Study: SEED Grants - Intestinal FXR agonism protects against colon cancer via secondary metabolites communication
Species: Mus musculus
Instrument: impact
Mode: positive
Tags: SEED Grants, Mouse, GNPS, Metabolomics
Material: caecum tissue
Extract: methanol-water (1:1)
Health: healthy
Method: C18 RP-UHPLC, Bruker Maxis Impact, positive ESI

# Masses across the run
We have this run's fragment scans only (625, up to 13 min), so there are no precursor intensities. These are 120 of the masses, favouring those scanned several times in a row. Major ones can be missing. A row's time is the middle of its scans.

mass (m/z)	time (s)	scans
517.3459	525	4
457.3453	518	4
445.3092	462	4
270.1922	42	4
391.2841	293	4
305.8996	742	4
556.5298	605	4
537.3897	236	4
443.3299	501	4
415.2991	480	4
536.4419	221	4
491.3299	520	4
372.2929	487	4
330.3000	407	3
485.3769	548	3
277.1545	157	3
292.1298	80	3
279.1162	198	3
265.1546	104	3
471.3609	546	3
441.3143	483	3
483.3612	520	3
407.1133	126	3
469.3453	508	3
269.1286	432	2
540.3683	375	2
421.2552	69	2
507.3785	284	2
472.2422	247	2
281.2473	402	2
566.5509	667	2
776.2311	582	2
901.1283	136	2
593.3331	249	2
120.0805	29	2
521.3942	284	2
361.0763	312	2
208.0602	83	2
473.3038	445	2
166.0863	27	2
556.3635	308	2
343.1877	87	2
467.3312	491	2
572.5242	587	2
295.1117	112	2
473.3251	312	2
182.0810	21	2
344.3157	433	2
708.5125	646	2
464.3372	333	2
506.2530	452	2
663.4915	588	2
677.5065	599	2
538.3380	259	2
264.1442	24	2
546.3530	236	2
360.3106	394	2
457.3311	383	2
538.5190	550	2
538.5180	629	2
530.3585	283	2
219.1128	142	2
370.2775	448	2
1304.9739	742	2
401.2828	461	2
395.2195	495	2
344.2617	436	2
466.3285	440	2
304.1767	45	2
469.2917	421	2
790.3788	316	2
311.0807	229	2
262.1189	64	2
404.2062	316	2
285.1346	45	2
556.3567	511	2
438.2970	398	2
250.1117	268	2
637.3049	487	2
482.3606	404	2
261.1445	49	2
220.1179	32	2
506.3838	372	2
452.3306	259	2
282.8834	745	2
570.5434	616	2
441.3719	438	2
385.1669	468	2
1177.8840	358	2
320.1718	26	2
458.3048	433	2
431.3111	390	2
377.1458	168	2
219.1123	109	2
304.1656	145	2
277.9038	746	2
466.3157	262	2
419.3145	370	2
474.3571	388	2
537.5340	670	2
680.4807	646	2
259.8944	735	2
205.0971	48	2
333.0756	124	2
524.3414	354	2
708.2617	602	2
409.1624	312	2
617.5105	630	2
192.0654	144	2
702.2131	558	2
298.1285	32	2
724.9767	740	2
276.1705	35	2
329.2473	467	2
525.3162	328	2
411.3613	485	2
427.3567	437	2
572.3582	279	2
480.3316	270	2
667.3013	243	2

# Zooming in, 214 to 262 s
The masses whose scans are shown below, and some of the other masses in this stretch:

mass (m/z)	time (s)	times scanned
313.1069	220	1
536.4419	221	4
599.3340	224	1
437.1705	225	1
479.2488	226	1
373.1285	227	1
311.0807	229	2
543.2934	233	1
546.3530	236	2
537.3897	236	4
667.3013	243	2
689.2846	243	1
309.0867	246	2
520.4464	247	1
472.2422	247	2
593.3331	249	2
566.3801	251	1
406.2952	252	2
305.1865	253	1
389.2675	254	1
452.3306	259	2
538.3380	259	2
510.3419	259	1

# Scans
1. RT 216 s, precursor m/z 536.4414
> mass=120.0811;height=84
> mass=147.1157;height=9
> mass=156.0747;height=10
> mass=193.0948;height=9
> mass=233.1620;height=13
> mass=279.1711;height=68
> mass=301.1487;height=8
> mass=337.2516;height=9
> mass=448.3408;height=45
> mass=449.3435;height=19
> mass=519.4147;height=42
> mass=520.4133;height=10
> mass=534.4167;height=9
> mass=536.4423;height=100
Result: Best ion formula, uncertain: C31H58N3O4+. (p = 0.59).
Annotated peaks: 120.0811 = C8H10N+; 147.1157 = C11H15+; 448.3408 = C27H46NO4+ (C4H12N2 lost); 519.4147 = C31H55N2O4+ (NH3 lost); 536.4423 = C31H58N3O4+ precursor

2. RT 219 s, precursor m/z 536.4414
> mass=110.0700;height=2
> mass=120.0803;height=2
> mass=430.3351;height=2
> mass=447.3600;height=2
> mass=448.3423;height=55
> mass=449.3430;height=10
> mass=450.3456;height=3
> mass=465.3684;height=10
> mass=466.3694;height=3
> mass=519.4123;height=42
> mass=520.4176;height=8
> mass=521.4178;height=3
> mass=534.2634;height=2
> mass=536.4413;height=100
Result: Ion C31H58N3O4+, likely [M+H]+ of C31H57N3O4; structure open. (p = 0.85). Likely class: Steroids and steroid derivatives.
Chance of each structure for C31H57N3O4 [M+H]+: 0.13 CC(CCC(=O)NCCCNCCCCN)C1CCC2C3C(O)C(O)C4CC(O)CCC4(C)C3CCC12C (in silico); 0.03 Spermidine-CA, CC(CCC(=O)NCCCNCCCCN)C1CCC2C3C(O)CC4CC(O)CCC4(C)C3CC(O)C12C (in silico); 0.84 not listed
Annotated peaks: 120.0803 = C8H10N+; 448.3423 = C27H46NO4+ (C4H12N2 lost); 465.3684 = C27H49N2O4+ (C4H9N lost); 536.4413 = C31H58N3O4+ precursor

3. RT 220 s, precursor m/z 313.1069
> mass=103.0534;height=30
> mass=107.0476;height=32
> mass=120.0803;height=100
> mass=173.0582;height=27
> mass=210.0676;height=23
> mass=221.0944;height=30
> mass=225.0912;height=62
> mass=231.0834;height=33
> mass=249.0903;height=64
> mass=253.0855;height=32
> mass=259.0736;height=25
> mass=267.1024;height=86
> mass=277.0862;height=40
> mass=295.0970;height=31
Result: Neutral losses: 2 H2O to 277.0862, CH2O2 to 267.1024, C2H4O2 to 253.0855, CH2O2 + H2O to 249.0903. Fragments with one fitting formula: 120.0803 C8H10N+, 103.0534 C8H7+. Possible markers: 120.0803 (phenylalanine immonium). Formula: undetermined. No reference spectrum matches.

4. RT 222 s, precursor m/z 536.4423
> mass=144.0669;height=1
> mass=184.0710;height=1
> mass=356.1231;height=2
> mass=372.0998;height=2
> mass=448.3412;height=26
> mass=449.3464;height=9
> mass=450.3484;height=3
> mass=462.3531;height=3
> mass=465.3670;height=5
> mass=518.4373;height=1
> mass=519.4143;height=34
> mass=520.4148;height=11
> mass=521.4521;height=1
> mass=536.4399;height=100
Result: Ion C31H58N3O4+, likely [M+H]+ of C31H57N3O4; structure open. (p = 0.85).
Chance of each structure for C31H57N3O4 [M+H]+: 0.13 CC(CCC(=O)NCCCNCCCCN)C1CCC2C3C(O)C(O)C4CC(O)CCC4(C)C3CCC12C (in silico); 0.03 Spermidine-CA, CC(CCC(=O)NCCCNCCCCN)C1CCC2C3C(O)CC4CC(O)CCC4(C)C3CC(O)C12C (in silico); 0.84 not listed
Annotated peaks: 448.3412 = C27H46NO4+ (C4H12N2 lost); 465.3670 = C27H49N2O4+ (C4H9N lost); 519.4143 = C31H55N2O4+ (NH3 lost); 536.4399 = C31H58N3O4+ precursor

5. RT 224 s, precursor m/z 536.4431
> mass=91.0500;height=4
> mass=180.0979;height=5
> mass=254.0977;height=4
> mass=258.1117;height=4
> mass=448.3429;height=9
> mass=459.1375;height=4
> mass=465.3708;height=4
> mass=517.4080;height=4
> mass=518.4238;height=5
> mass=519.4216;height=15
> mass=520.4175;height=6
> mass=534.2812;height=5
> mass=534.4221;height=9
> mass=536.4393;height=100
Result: Best ion formula, uncertain: C31H58N3O4+. This scan alone may not settle the call.

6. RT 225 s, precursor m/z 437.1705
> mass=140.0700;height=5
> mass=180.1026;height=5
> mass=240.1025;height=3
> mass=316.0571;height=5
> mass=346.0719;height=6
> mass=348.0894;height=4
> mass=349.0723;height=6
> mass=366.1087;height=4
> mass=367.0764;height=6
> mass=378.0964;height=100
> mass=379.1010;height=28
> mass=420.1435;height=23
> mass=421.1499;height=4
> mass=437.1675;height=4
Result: Neutral losses: NH3 to 420.1435, C3H9N to 378.0964. Tentative formulas, best first: C16H29N4O8S+ 0.09. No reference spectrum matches.

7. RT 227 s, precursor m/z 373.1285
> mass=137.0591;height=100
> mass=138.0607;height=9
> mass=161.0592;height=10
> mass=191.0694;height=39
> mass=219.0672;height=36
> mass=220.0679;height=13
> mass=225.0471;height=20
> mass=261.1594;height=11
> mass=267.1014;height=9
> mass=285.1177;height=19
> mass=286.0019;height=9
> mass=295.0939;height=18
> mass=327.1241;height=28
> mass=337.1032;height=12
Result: Composition C20H21O7+; not identified further. This scan alone may not settle the call.

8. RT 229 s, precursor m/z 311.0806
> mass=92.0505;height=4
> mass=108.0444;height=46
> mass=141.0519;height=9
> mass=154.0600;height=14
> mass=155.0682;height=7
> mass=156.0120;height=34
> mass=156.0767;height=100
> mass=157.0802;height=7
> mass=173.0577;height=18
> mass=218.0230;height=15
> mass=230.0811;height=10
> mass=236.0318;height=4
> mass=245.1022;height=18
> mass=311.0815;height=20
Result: Likely Sulfadimethoxine, COc1cc(NS(=O)(=O)c2ccc(N)cc2)nc(OC)n1 (C12H14N4O4S, [M+H]+). (p = 0.78). Likely class: Benzene and substituted derivatives.
Chance of each structure for C12H14N4O4S [M+H]+: 0.78 Sulfadimethoxine, COc1cc(NS(=O)(=O)c2ccc(N)cc2)nc(OC)n1; 0.09 sulphamoprine, COc1cc(OC)nc(NS(=O)(=O)c2ccc(N)cc2)n1; 0.05 Sulfadoxine, COc1ncnc(NS(=O)(=O)c2ccc(N)cc2)c1OC; 0.08 not listed
Annotated peaks: 108.0444 = C6H6NO+; 154.0600 = C6H8N3O2+; 156.0120 = C6H6NO2S+; 156.0767 = C6H10N3O2+; 173.0577 = C9H7N3O+•; 218.0230 = C6H8N3O4S+ (C6H7N lost); 245.1022 = C12H13N4O2+ (H2O2S lost); 311.0815 = C12H15N4O4S+ precursor

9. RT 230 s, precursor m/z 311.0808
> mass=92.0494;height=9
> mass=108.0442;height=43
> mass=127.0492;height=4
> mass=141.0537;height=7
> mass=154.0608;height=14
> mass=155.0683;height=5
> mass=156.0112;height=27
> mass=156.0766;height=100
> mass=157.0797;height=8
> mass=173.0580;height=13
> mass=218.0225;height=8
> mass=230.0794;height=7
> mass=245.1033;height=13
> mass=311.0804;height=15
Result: Likely Sulfadimethoxine, COc1cc(NS(=O)(=O)c2ccc(N)cc2)nc(OC)n1 (C12H14N4O4S, [M+H]+). (p = 0.79). Likely class: Benzene and substituted derivatives.
Chance of each structure for C12H14N4O4S [M+H]+: 0.79 Sulfadimethoxine, COc1cc(NS(=O)(=O)c2ccc(N)cc2)nc(OC)n1; 0.09 sulphamoprine, COc1cc(OC)nc(NS(=O)(=O)c2ccc(N)cc2)n1; 0.05 Sulfadoxine, COc1ncnc(NS(=O)(=O)c2ccc(N)cc2)c1OC; 0.07 not listed
Annotated peaks: 92.0494 = C6H6N+; 108.0442 = C6H6NO+; 141.0537 = C7H9O3+; 154.0608 = C6H8N3O2+; 156.0112 = C6H6NO2S+; 156.0766 = C6H10N3O2+; 173.0580 = C9H7N3O+•; 218.0225 = C6H8N3O4S+ (C6H7N lost); 245.1033 = C12H13N4O2+ (H2O2S lost); 311.0804 = C12H15N4O4S+ precursor

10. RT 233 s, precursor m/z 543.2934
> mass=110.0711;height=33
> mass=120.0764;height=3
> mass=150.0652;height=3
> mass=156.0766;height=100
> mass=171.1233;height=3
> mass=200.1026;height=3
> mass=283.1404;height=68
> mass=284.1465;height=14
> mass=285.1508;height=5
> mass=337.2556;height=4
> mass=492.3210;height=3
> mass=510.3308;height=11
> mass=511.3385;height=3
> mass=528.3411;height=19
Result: Fragments with one fitting formula: 156.0766 C6H10N3O2+, 110.0711 C5H8N3+. Possible markers: 110.0711 (histidine immonium). Formula: undetermined. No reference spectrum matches.

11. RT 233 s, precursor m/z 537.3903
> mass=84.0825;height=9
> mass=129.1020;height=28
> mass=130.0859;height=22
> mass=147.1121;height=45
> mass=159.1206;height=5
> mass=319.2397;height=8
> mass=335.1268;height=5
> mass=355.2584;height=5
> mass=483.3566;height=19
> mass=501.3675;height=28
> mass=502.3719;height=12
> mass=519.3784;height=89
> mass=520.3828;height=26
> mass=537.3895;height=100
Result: Ion C30H53N2O6+, likely [M+H]+ of C30H52N2O6; structure open. (p = 0.96). Likely class: Steroids and steroid derivatives.
Annotated peaks: 129.1020 = C6H13N2O+; 130.0859 = C6H12NO2+; 147.1121 = C6H15N2O2+; 355.2584 = C19H35N2O4+; 483.3566 = C30H47N2O3+ (3 H2O lost); 501.3675 = C30H49N2O4+ (2 H2O lost); 519.3784 = C30H51N2O5+ (H2O lost); 537.3895 = C30H53N2O6+ precursor

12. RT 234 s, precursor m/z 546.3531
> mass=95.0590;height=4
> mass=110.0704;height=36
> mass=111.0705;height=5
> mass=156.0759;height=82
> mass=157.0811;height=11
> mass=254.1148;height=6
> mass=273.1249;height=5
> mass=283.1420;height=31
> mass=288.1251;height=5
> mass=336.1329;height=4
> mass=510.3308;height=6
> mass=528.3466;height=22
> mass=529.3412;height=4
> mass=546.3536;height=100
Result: Ion C30H48N3O6+, likely [M+H]+ of C30H47N3O6; structure open. (p = 0.79). Likely class: Steroids and steroid derivatives.
Annotated peaks: 110.0704 = C5H8N3+; 156.0759 = C6H10N3O2+; 283.1420 = C14H21NO5+•; 510.3308 = C30H44N3O4+ (2 H2O lost); 546.3536 = C30H48N3O6+ precursor

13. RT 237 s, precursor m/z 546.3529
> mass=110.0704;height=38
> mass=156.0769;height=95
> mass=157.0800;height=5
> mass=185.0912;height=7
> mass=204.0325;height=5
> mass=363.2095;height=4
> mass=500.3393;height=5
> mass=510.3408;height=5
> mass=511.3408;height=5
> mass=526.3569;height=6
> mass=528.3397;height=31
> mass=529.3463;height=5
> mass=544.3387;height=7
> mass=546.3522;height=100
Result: Ion C30H48N3O6+, likely [M+H]+ of C30H47N3O6; structure open. (p = 0.80). Likely class: Steroids and steroid derivatives.
Annotated peaks: 110.0704 = C5H8N3+; 156.0769 = C6H10N3O2+; 185.0912 = C8H13N2O3+; 546.3522 = C30H48N3O6+ precursor

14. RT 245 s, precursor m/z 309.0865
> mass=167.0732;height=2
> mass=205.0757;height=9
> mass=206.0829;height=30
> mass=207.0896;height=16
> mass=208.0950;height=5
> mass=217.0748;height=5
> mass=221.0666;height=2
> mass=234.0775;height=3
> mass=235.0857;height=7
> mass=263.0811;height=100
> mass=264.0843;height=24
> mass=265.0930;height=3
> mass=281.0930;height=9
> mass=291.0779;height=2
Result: Likely Flazin, O=C(O)c1cc2c([nH]c3ccccc32)c(-c2ccc(CO)o2)n1 (C17H12N2O4, [M+H]+). (p = 0.80). Likely class: Harmala alkaloids.
Chance of each structure for C17H12N2O4 [M+H]+: 0.80 Flazin, O=C(O)c1cc2c([nH]c3ccccc32)c(-c2ccc(CO)o2)n1; 0.20 not listed
Annotated peaks: 205.0757 = C14H9N2+; 206.0829 = C14H10N2+•; 217.0748 = C15H9N2+ (C2H4O4 lost); 235.0857 = C15H11N2O+ (C2H2O3 lost); 263.0811 = C16H11N2O2+ (CH2O2 lost)

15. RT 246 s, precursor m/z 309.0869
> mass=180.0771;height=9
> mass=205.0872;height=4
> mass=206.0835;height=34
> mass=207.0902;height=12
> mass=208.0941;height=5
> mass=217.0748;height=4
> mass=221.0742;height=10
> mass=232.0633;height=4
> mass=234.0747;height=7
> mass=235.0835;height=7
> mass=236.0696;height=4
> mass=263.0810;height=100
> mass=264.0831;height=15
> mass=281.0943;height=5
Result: Likely Flazin, O=C(O)c1cc2c([nH]c3ccccc32)c(-c2ccc(CO)o2)n1 (C17H12N2O4, [M+H]+). (p = 0.78). Likely class: Harmala alkaloids.
Chance of each structure for C17H12N2O4 [M+H]+: 0.78 Flazin, O=C(O)c1cc2c([nH]c3ccccc32)c(-c2ccc(CO)o2)n1; 0.22 not listed
Annotated peaks: 206.0835 = C14H10N2+•; 236.0696 = C15H10NO2+ (C2H3NO2 lost); 263.0810 = C16H11N2O2+ (CH2O2 lost)

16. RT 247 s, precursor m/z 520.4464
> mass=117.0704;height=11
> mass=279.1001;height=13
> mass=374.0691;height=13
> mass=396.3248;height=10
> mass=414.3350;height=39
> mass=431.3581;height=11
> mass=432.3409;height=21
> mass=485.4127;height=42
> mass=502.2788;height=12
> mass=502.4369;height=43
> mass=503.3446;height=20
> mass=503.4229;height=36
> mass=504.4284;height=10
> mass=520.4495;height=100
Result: Best ion formula, uncertain: C31H58N3O3+.

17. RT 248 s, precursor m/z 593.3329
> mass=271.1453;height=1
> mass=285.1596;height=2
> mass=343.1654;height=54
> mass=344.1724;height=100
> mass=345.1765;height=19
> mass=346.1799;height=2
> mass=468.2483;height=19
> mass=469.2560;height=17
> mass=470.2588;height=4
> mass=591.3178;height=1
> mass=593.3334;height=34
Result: Ion C33H45N4O6+, likely [M+H]+ of C33H44N4O6; structure open. (p = 0.74). Likely class: Tetrapyrroles and derivatives.
Chance of each structure for C33H44N4O6 [M+H]+: 0.16 CCC1=C(C)C(Cc2[nH]c(C=C3N=C(CC4NC(=O)C(C)C4CC)C(C)=C3CCC(=O)O)c(CCC(=O)O)c2C)NC1=O (in silico); 0.84 not listed
Annotated peaks: 343.1654 = C19H23N2O4+; 344.1724 = C19H24N2O4+•; 468.2483 = C26H34N3O5+; 593.3334 = C33H45N4O6+ precursor

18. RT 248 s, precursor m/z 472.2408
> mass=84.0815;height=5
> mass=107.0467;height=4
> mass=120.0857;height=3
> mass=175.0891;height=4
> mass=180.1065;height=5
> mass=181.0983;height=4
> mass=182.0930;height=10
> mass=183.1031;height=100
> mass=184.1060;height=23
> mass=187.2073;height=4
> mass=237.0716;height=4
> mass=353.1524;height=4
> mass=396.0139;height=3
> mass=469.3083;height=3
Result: Best ion formula, uncertain: C29H34N3OS+. (p = 0.54).
Annotated peaks: 84.0815 = C5H10N+; 175.0891 = C7H15N2OS+; 183.1031 = C13H13N+•

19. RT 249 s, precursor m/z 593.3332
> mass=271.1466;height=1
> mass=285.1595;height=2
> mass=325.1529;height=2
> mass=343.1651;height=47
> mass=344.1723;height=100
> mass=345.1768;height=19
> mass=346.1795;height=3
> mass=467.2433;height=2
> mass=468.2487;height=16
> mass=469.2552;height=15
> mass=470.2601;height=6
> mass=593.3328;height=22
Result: Ion C33H45N4O6+, likely [M+H]+ of C33H44N4O6; structure open. (p = 0.74). Likely class: Tetrapyrroles and derivatives.
Chance of each structure for C33H44N4O6 [M+H]+: 0.16 CCC1=C(C)C(Cc2[nH]c(C=C3N=C(CC4NC(=O)C(C)C4CC)C(C)=C3CCC(=O)O)c(CCC(=O)O)c2C)NC1=O (in silico); 0.84 not listed
Annotated peaks: 343.1651 = C19H23N2O4+; 344.1723 = C19H24N2O4+•; 468.2487 = C26H34N3O5+; 469.2552 = C26H35N3O5+•; 593.3328 = C33H45N4O6+ precursor

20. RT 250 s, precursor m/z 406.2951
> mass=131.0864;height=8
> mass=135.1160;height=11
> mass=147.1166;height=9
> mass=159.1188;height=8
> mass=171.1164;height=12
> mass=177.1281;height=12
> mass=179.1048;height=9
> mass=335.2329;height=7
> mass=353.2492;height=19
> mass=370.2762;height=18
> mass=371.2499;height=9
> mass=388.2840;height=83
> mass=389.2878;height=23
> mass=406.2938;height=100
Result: Composition C24H40NO4+; not identified further. This scan alone may not settle the call. (p = 0.92).
Chance of each structure for C24H39NO4 [M+H]+: 0.06 CC(CCC(=O)O)C1CCC2C3C(=NO)CC4CC(O)CCC4(C)C3CCC12C; 0.03 CC(CCC(=O)O)C1CCC2C3CCC4CC(O)CCC4(C)C3CC(=O)NC12C; 0.03 CC(CCC(=O)O)C1CCC2C3NC(=O)CC4CC(O)CCC4(C)C3CCC12C; 0.88 not listed
Annotated peaks: 135.1160 = C10H15+; 147.1166 = C11H15+; 171.1164 = C13H15+; 388.2840 = C24H38NO3+ (H2O lost); 406.2938 = C24H40NO4+ precursor

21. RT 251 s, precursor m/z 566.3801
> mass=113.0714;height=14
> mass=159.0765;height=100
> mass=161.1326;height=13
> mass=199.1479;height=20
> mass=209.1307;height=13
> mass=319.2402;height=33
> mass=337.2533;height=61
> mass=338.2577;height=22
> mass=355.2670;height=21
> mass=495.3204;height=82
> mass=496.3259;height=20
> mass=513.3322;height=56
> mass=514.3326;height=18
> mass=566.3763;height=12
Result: Ion C30H52N3O7+, likely [M+H]+ of C30H51N3O7; structure open. (p = 0.81). Likely class: Steroids and steroid derivatives.
Annotated peaks: 113.0714 = C5H9N2O+; 159.0765 = C6H11N2O3+; 161.1326 = C12H17+; 199.1479 = C15H19+; 495.3204 = C30H43N2O4+; 513.3322 = C30H45N2O5+ (2 H2O + NH3 lost); 566.3763 = C30H52N3O7+ precursor

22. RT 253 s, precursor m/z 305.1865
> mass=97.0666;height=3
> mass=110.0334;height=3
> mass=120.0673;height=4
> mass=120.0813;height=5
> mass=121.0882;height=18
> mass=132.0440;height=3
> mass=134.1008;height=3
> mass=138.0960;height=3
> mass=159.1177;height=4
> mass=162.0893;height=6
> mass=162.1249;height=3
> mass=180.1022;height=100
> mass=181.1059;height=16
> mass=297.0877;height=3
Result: Ion C17H25N2O3+, likely [M+H]+ of C17H24N2O3; structure open. This scan alone may not settle the call. (p = 0.73).
Annotated peaks: 120.0813 = C8H10N+; 121.0882 = C8H11N+•; 180.1022 = C10H14NO2+

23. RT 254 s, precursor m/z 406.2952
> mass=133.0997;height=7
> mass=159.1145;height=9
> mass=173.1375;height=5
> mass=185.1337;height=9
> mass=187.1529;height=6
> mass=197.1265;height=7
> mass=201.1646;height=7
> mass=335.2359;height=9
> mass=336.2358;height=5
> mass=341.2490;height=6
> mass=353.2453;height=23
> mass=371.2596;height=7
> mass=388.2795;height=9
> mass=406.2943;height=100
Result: Composition C24H40NO4+; not identified further.

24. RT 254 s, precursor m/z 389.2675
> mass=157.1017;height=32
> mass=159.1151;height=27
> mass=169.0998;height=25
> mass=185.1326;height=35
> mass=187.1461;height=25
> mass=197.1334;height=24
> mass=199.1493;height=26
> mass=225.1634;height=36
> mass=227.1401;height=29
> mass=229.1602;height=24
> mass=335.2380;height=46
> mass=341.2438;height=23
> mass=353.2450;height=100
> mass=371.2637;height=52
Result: Best ion formula, uncertain: C24H37O4+.

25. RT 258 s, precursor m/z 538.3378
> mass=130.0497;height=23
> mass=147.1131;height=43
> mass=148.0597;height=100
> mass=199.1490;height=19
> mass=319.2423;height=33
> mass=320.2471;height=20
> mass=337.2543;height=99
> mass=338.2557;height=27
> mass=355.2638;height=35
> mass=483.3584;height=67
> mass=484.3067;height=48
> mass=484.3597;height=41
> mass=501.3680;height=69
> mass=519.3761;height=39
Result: Composition C29H48NO8+; not identified further. Much of the strong signal is not assigned to this ion.

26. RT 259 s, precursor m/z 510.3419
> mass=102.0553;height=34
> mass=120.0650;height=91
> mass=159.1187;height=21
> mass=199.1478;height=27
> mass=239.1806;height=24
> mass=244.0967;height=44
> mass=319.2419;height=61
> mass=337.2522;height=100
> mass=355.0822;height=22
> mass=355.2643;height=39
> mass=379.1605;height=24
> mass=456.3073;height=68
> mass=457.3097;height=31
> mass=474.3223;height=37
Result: Ion C28H48NO7+, likely [M+H]+ of C28H47NO7; structure open.

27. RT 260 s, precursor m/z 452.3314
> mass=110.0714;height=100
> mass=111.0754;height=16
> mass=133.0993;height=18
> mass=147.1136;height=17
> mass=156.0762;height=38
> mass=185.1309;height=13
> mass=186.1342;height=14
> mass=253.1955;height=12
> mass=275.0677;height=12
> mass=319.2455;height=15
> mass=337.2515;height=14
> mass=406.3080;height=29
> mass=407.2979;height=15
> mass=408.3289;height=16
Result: Fragments with one fitting formula: 156.0762 C6H10N3O2+, 110.0714 C5H8N3+. Possible markers: 110.0714 (histidine immonium). Formula: undetermined. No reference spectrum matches.

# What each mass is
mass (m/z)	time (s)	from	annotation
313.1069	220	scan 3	unassigned
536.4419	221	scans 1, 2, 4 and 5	probably C31H57N3O4 [M+H]+
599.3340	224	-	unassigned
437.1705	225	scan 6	unassigned
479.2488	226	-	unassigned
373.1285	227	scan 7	probably C20H21O7+
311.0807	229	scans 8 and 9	likely Sulfadimethoxine, C12H14N4O4S [M+H]+, often an added standard
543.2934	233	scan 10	unassigned
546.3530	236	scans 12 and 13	probably C30H47N3O6 [M+H]+
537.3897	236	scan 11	probably C30H52N2O6 [M+H]+
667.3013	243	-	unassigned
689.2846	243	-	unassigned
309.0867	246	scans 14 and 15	likely Flazin, C17H12N2O4 [M+H]+
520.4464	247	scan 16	tentatively C31H58N3O3+
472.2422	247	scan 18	tentatively C29H34N3OS+
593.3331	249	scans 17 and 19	probably C33H44N4O6 [M+H]+
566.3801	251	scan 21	probably C30H51N3O7 [M+H]+
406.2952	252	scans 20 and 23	probably C24H40NO4+
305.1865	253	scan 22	probably C17H24N2O3 [M+H]+
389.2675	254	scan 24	tentatively C24H37O4+
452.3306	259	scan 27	unassigned
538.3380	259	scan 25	probably C29H48NO8+ (the spectrum may be mixed)
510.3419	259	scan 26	probably C28H47NO7 [M+H]+